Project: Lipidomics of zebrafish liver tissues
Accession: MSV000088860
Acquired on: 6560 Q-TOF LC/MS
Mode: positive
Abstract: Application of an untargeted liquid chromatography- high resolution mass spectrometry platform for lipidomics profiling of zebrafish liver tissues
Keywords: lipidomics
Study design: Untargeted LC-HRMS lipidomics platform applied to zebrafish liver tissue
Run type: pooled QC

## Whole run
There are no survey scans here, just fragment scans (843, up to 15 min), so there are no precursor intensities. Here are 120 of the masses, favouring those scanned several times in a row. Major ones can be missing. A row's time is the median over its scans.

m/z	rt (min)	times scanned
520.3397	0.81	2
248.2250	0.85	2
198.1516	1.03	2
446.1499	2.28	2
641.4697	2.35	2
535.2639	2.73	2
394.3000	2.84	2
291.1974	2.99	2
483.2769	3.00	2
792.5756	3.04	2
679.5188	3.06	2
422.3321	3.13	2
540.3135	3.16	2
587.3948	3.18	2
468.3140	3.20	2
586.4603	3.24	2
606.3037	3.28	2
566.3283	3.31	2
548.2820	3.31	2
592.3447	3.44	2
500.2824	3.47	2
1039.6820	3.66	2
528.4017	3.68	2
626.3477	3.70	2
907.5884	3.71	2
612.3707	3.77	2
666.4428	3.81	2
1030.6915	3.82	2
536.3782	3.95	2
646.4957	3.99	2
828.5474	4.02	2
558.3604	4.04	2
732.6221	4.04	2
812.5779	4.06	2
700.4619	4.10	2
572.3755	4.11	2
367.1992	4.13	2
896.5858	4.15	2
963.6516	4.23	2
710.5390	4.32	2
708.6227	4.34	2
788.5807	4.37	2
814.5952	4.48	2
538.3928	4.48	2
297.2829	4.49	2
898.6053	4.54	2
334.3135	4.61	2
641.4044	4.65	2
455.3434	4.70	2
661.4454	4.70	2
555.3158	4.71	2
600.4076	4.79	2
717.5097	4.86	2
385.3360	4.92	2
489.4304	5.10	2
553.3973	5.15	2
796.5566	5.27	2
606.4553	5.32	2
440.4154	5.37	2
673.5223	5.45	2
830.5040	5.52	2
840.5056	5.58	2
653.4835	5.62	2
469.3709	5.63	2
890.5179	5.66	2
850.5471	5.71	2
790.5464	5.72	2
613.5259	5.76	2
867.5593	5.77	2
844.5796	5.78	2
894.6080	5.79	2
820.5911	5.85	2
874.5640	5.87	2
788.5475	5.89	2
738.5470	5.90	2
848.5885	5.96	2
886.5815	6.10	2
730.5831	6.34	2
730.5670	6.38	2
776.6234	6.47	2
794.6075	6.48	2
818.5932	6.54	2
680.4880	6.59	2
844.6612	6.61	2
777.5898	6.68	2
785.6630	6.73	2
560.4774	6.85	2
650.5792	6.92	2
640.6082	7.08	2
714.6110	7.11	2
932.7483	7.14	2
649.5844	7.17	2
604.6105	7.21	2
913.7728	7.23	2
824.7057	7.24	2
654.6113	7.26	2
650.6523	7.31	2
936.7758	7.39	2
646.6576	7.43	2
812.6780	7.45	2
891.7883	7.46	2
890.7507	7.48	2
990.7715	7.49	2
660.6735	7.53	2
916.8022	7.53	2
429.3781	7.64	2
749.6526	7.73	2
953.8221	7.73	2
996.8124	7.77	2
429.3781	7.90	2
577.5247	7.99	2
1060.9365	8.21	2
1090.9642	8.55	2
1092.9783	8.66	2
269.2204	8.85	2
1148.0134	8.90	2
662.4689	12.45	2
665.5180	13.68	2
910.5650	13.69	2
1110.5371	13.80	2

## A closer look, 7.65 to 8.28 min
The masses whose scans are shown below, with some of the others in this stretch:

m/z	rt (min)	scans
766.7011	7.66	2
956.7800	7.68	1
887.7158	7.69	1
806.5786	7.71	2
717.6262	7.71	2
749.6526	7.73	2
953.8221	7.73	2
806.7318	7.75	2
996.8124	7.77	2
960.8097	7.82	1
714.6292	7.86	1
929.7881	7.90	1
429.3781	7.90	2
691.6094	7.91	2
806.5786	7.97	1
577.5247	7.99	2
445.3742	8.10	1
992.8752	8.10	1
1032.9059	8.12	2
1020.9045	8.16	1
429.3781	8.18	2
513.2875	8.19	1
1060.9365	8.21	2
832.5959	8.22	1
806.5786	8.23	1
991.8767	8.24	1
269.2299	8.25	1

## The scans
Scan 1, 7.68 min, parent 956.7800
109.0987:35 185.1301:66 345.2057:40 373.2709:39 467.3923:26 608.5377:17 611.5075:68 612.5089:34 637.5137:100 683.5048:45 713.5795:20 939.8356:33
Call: Best ion formula, uncertain: C62H102NO6+. This scan alone may not settle the call.

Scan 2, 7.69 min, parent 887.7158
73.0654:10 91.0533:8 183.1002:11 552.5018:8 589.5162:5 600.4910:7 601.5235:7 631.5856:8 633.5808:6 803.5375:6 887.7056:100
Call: Best ion formula, uncertain: C56H96NaO6+.
Assigned peaks:
m/z 73.0654 C4H9O+
m/z 91.0533 C7H7+
m/z 183.1002 C10H15O3+
m/z 600.4910 C40H65NaO2+•
m/z 631.5856 C38H79O6+
m/z 887.7056 precursor

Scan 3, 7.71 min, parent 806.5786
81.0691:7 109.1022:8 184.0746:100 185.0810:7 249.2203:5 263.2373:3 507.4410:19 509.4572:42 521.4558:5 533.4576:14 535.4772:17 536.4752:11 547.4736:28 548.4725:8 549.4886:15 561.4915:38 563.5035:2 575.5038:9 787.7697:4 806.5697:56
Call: [M+H]+ of PC 38:6, C46H80NO8P (rule-based lipid annotation). Sum composition; the individual chains are not resolved.
Assigned peaks:
m/z 81.0691 C6H9+
m/z 184.0746 C12H10NO+
m/z 249.2203 C17H29O+
m/z 507.4410 C32H59O4+
m/z 509.4572 C32H61O4+
m/z 521.4558 C33H61O4+
m/z 533.4576 C34H61O4+
m/z 535.4772 C37H61NO+•
m/z 547.4736 C35H63O4+
m/z 549.4886 C35H65O4+
m/z 561.4915 C39H63NO+•
m/z 575.5038 C37H67O4+
m/z 806.5697 precursor

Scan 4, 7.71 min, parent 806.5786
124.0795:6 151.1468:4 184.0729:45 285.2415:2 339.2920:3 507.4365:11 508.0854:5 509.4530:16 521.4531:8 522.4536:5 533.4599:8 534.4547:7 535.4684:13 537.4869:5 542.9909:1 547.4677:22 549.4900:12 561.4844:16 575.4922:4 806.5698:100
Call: Fragments are those of a phosphatidylcholine. Mass fits PC 38:6, C46H80NO8P, as [M+H]+.
Assigned peaks:
m/z 184.0729 C5H15NO4P+
m/z 509.4530 C32H61O4+
m/z 521.4531 C33H61O4+
m/z 522.4536 C32H60NO4+
m/z 533.4599 C37H59NO+•
m/z 535.4684 C34H63O4+
m/z 537.4869 C34H65O4+
m/z 561.4844 C36H65O4+
m/z 806.5698 precursor

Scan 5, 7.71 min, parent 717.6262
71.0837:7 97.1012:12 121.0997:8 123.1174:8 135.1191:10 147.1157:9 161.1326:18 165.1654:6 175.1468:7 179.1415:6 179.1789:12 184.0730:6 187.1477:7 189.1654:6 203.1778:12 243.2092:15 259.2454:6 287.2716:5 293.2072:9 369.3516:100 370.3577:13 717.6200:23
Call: C49H81O3+; most likely C49H80O3 as [M+H]+. No structure assigned.
Structure candidates for C49H80O3 [M+H]+, most likely first:
CCCCCc1oc(C=CCCCCCCCCC(=O)OC2CCC3(C)C(=CCC4C3CCC3(C)C(C(C)CCCC(C)C)CCC43)C2)c(C)c1C (0.38)
CCCC=Cc1oc(CCCCCCCCCCC(=O)OC2CCC3(C)C(=CCC4C3CCC3(C)C(C(C)CCCC(C)C)CCC43)C2)c(C)c1C (0.23)
other (0.39)
Assigned peaks:
m/z 97.1012 C7H13+
m/z 123.1174 C9H15+
m/z 147.1157 C11H15+
m/z 161.1326 C12H17+
m/z 175.1468 C13H19+
m/z 179.1789 C13H23+
m/z 187.1477 C14H19+
m/z 203.1778 C15H23+
m/z 243.2092 C18H27+
m/z 287.2716 C21H35+
m/z 369.3516 C27H45+
m/z 717.6200 precursor

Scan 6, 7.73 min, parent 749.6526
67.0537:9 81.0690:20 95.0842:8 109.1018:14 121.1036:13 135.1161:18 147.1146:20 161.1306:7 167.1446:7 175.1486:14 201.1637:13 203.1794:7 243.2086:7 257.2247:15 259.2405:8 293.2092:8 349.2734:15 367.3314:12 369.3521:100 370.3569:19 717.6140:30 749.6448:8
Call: Fragments with one fitting formula: 135.1161 C10H15+, 109.1018 C8H13+, 67.0537 C5H7+.

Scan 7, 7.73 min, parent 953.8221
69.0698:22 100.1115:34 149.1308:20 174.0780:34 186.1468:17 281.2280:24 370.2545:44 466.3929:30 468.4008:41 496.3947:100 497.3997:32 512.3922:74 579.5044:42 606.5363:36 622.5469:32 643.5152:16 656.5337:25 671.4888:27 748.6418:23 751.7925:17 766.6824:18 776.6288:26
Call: Fragments with one fitting formula: 100.1115 C6H14N+, 69.0698 C5H9+.

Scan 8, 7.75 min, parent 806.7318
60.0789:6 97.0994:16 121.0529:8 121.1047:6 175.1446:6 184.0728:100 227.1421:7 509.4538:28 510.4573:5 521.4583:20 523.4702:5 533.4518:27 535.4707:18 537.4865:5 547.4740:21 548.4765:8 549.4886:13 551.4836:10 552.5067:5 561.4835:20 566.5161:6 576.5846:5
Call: triacylglycerol; TG 47:2; C50H92O6; [M+NH4]+. Only the total of carbons and double bonds is known.
Assigned peaks:
m/z 227.1421 C16H19O+
m/z 509.4538 C32H61O4+
m/z 521.4583 C33H61O4+
m/z 523.4702 C33H63O4+
m/z 535.4707 C34H63O4+
m/z 537.4865 C34H65O4+
m/z 547.4740 C35H63O4+
m/z 549.4886 C35H65O4+
m/z 561.4835 C36H65O4+
m/z 566.5161 C35H68NO4+

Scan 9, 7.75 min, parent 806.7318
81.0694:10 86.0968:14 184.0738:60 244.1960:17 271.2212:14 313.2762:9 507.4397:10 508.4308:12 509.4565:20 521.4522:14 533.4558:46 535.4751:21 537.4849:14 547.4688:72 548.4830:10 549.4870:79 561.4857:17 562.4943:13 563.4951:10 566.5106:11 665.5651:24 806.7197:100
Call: Precursor ion composition C50H96NO6+; no structure assigned.
Assigned peaks:
m/z 81.0694 C6H9+
m/z 86.0968 C5H12N+
m/z 313.2762 C22H35N+•
m/z 507.4397 C32H59O4+
m/z 509.4565 C32H61O4+
m/z 533.4558 C34H61O4+
m/z 535.4751 C34H63O4+
m/z 537.4849 C34H65O4+
m/z 547.4688 C35H63O4+
m/z 548.4830 C35H64O4+•
m/z 549.4870 C35H65O4+
m/z 561.4857 C36H65O4+
m/z 562.4943 C36H66O4+•
m/z 566.5106 C35H68NO4+
m/z 806.7197 precursor

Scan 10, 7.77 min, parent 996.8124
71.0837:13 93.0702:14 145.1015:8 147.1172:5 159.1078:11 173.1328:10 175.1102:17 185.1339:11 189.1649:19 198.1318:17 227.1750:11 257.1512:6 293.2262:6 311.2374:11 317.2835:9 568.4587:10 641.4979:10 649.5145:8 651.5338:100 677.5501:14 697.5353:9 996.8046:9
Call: C65H106NO6+; most likely C65H102O6 as [M+NH4]+. No structure assigned.
Assigned peaks:
m/z 93.0702 C7H9+
m/z 145.1015 C11H13+
m/z 147.1172 C11H15+
m/z 173.1328 C13H17+
m/z 293.2262 C22H29+
m/z 311.2374 C22H31O+
m/z 317.2835 C22H37O+
m/z 568.4587 C33H62NO6+
m/z 641.4979 C40H67NO5+•
m/z 649.5145 C43H69O4+
m/z 651.5338 C43H71O4+
m/z 677.5501 C45H73O4+
m/z 697.5353 C44H73O6+
m/z 996.8046 precursor

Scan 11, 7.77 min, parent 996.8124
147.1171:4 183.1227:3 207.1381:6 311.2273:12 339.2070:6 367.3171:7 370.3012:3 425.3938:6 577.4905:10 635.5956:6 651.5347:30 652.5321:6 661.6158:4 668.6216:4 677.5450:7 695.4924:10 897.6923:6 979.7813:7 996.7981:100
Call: Composition C65H106NO6+; not identified further.
Assigned peaks:
m/z 147.1171 C11H15+
m/z 207.1381 C13H19O2+
m/z 635.5956 C41H79O4+
m/z 651.5347 C43H71O4+
m/z 652.5321 C42H70NO4+
m/z 668.6216 C41H82NO5+
m/z 677.5450 C45H73O4+
m/z 695.4924 C46H65NO4+•
m/z 897.6923 C59H93O6+ loss of C6H13N
m/z 996.7981 precursor

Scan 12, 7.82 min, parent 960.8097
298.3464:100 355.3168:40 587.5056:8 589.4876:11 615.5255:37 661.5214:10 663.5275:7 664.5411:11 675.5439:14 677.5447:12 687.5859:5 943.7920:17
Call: Composition C62H106NO6+; not identified further.
Assigned peaks:
m/z 298.3464 C20H44N+
m/z 589.4876 C40H63NO2+•
m/z 615.5255 C39H69NO4+•
m/z 661.5214 C44H69O4+
m/z 664.5411 C44H72O4+•
m/z 675.5439 C41H73NO6+•
m/z 943.7920 C62H105NO5+•

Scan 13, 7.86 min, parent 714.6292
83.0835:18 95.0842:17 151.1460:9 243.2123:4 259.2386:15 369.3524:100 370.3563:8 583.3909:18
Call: A weak lead: CE 22:6, C49H76O2, [M+NH4]+. This scan alone may not settle the call.
Assigned peaks:
m/z 369.3524 C27H45+

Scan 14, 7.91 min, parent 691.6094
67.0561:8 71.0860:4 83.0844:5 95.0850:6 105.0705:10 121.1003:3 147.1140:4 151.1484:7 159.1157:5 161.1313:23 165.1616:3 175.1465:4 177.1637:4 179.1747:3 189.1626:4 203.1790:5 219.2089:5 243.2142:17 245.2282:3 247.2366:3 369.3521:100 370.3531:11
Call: C47H79O3+; most likely C47H78O3 as [M+H]+. No structure assigned.
Structure candidates for C47H78O3 [M+H]+, most likely first:
CCCCCCc1cc(C)c(CCCCCCCCC(=O)OC2CCC3(C)C(=CCC4C3CCC3(C)C(C(C)CCCC(C)C)CCC43)C2)o1 (0.14)
CCCc1oc(CCCCCCCCCCC(=O)OC2CCC3(C)C(=CCC4C3CCC3(C)C(C(C)CCCC(C)C)CCC43)C2)c(C)c1C (0.09)
CCCCCc1oc(CCCCCCCCC(=O)OC2CCC3(C)C(=CCC4C3CCC3(C)C(C(C)CCCC(C)C)CCC43)C2)c(C)c1C (0.08)
other (0.69)
Assigned peaks:
m/z 71.0860 C5H11+
m/z 83.0844 C6H11+
m/z 95.0850 C7H11+
m/z 105.0705 C8H9+
m/z 151.1484 C11H19+
m/z 159.1157 C12H15+
m/z 161.1313 C12H17+
m/z 189.1626 C14H21+
m/z 203.1790 C15H23+
m/z 369.3521 C27H45+

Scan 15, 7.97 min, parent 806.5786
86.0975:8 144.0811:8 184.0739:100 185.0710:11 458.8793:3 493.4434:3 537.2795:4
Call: Fragments are those of a phosphatidylcholine. Mass fits PC 38:6, C46H80NO8P, as [M+H]+. Only the total of carbons and double bonds is known.
Assigned peaks:
m/z 144.0811 C10H10N+
m/z 184.0739 C5H15NO4P+

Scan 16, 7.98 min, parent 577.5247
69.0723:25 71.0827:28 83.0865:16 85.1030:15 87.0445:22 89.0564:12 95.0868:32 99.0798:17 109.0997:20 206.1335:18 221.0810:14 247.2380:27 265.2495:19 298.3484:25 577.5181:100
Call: Composition C37H69O4+; not identified further.

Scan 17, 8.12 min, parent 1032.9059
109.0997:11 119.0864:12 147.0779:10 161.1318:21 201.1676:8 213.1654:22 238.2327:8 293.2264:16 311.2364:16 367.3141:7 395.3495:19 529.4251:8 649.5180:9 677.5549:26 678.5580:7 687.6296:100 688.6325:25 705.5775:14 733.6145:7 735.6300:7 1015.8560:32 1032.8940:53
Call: Composition C67H118NO6+; not identified further. Likely class: Glycerolipids.
Assigned peaks:
m/z 119.0864 C9H11+
m/z 161.1318 C12H17+
m/z 293.2264 C22H29+
m/z 311.2364 C22H31O+
m/z 395.3495 C25H47O3+
m/z 649.5180 C43H69O4+
m/z 677.5549 C41H75NO6+•
m/z 687.6296 C45H83O4+
m/z 705.5775 C47H77O4+
m/z 733.6145 C49H81O4+
m/z 735.6300 C49H83O4+
m/z 1032.8940 precursor

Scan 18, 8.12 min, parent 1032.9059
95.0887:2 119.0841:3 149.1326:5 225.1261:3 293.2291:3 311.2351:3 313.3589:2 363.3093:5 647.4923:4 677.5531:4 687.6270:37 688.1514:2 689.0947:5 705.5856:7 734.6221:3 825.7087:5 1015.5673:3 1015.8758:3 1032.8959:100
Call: Best ion formula, uncertain: C67H118NO6+.
Assigned peaks:
m/z 149.1326 C11H17+
m/z 225.1261 C16H17O+
m/z 311.2351 C22H31O+
m/z 363.3093 C20H43O5+
m/z 647.4923 C42H65NO4+•
m/z 677.5531 C45H73O4+
m/z 687.6270 C45H83O4+
m/z 705.5856 C47H77O4+
m/z 1032.8959 precursor

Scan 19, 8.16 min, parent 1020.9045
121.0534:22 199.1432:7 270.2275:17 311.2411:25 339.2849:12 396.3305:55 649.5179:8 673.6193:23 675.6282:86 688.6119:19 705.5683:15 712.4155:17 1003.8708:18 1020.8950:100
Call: Composition C66H118NO6+; not identified further. Likely class: Glycerolipids.
Assigned peaks:
m/z 649.5179 C43H69O4+
m/z 675.6282 C44H83O4+
m/z 688.6119 C48H80O2+•
m/z 705.5683 C46H75NO4+•
m/z 1003.8708 C66H115O6+ loss of NH3
m/z 1020.8950 precursor

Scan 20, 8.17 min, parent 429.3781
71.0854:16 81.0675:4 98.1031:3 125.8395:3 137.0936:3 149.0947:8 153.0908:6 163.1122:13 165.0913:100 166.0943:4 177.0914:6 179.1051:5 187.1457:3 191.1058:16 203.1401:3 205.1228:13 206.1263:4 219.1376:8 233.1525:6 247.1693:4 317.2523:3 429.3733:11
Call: Composition C29H49O2+; not identified further.
Structure candidates, most likely first:
Cc1c(C)c2c(c(C)c1O)C=CC(C)(CCCC(C)CCCC(C)CCCC(C)C)O2 as [M+H]+ (0.12)
Tocopherylquinone, CC1=C(C)C(=O)C(CCC(C)(O)CCCC(C)CCCC(C)CCCC(C)C)=C(C)C1=O as [M+H-H2O]+ (0.09)
Cc1c(C)c2c(c(C)c1O)CCC(C)(CCCC(C)CCCC(C)CCCC(C)(C)O)O2 as [M+H-H2O]+ (0.04)
13-hydroxy-alpha-tocopherol, Cc1c(C)c2c(c(C)c1O)CCC(C)(CCCC(C)CCCC(C)CCCC(C)CO)O2 as [M+H-H2O]+ (0.03)
other (0.72)
Assigned peaks:
m/z 71.0854 C5H11+
m/z 153.0908 C9H13O2+
m/z 163.1122 C11H15O+
m/z 165.0913 C10H13O2+
m/z 177.0914 C11H13O2+
m/z 191.1058 C12H15O2+
m/z 205.1228 C13H17O2+
m/z 219.1376 C14H19O2+
m/z 233.1525 C15H21O2+ loss of C14H28
m/z 429.3733 precursor

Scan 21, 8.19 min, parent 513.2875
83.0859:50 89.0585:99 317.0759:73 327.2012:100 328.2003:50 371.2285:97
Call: Best ion formula, uncertain: C28H42NaO7+. Another ion of the same compound would help confirm this.

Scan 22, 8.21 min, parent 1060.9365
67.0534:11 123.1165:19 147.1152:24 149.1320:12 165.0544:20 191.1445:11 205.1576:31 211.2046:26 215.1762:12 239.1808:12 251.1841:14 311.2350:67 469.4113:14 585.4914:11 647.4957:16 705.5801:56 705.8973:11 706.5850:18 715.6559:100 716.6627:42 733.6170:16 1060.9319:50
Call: C69H122NO6+; most likely C69H118O6 as [M+NH4]+. No structure assigned.
Assigned peaks:
m/z 67.0534 C5H7+
m/z 123.1165 C9H15+
m/z 149.1320 C11H17+
m/z 165.0544 C9H9O3+
m/z 205.1576 C14H21O+
m/z 211.2046 C14H27O+
m/z 251.1841 C12H27O5+
m/z 311.2350 C22H31O+
m/z 585.4914 C41H63NO+•
m/z 705.5801 C47H77O4+
m/z 715.6559 C47H87O4+
m/z 716.6627 C47H88O4+•
m/z 733.6170 C49H81O4+
m/z 1060.9319 precursor

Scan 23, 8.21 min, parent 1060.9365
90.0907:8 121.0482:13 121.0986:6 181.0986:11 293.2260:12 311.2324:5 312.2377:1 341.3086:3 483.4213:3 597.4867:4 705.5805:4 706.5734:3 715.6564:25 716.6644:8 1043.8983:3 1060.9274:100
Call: Composition C69H122NO6+; not identified further. Likely class: Glycerolipids.
Assigned peaks:
m/z 293.2260 C22H29+
m/z 341.3086 C24H39N+•
m/z 483.4213 C33H55O2+
m/z 597.4867 C39H65O4+
m/z 705.5805 C47H77O4+
m/z 706.5734 C46H76NO4+
m/z 715.6564 C47H87O4+
m/z 716.6644 C47H88O4+•
m/z 1043.8983 C69H119O6+ loss of NH3
m/z 1060.9274 precursor

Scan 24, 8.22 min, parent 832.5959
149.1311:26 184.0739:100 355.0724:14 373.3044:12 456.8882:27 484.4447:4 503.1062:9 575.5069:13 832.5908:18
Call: Fragments are those of a phosphatidylcholine. Mass fits PC 40:7, C48H82NO8P, as [M+H]+.
Assigned peaks:
m/z 184.0739 C5H15NO4P+
m/z 355.0724 C19H16O5P+
m/z 832.5908 precursor

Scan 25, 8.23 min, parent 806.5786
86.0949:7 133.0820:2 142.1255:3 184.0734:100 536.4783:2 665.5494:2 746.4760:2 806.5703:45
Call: phosphatidylcholine; PC 38:6; C46H80NO8P; [M+H]+. Sum composition; the individual chains are not resolved.
Assigned peaks:
m/z 184.0734 C5H15NO4P+
m/z 806.5703 precursor

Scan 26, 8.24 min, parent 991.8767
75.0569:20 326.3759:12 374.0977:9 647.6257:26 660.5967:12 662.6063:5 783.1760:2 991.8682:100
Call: Best ion formula, uncertain: C63H116NaO6+. Another ion of the same compound would help confirm this.

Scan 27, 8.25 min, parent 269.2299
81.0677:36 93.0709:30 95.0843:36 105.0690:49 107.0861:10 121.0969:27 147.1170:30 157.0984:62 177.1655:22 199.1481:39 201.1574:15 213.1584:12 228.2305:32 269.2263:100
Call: Unassigned.

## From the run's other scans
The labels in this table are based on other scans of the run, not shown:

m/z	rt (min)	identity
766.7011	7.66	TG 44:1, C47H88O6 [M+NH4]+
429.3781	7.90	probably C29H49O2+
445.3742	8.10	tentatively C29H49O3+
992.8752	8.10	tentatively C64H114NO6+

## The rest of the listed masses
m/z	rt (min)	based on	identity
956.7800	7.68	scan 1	tentatively C62H102NO6+
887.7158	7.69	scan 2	tentatively C56H96NaO6+
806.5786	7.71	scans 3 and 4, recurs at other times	PC 38:6, C46H80NO8P [M+H]+ (perhaps background, or a peak's tail)
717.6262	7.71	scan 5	probably C49H80O3 [M+H]+
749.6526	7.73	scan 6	unknown
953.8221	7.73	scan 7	unknown
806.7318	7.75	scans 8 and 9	TG 47:2, C50H92O6 [M+NH4]+
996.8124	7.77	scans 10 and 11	probably C65H102O6 [M+NH4]+
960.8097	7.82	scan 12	C62H106NO6+
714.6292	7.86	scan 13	tentatively CE 22:6, C49H76O2 [M+NH4]+
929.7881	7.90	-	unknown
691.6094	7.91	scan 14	probably C47H78O3 [M+H]+
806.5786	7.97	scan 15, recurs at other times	PC 38:6, C46H80NO8P [M+H]+ (perhaps background, or a peak's tail)
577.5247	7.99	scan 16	probably C37H69O4+
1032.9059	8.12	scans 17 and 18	C67H118NO6+
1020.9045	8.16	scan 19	C66H118NO6+
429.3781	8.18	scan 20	C29H49O2+
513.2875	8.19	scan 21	tentatively C28H42NaO7+
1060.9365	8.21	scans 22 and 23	probably C69H118O6 [M+NH4]+
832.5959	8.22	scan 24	PC 40:7, C48H82NO8P [M+H]+
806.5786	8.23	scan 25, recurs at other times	PC 38:6, C46H80NO8P [M+H]+ (perhaps background, or a peak's tail)
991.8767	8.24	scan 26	tentatively C63H116NaO6+
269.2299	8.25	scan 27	unknown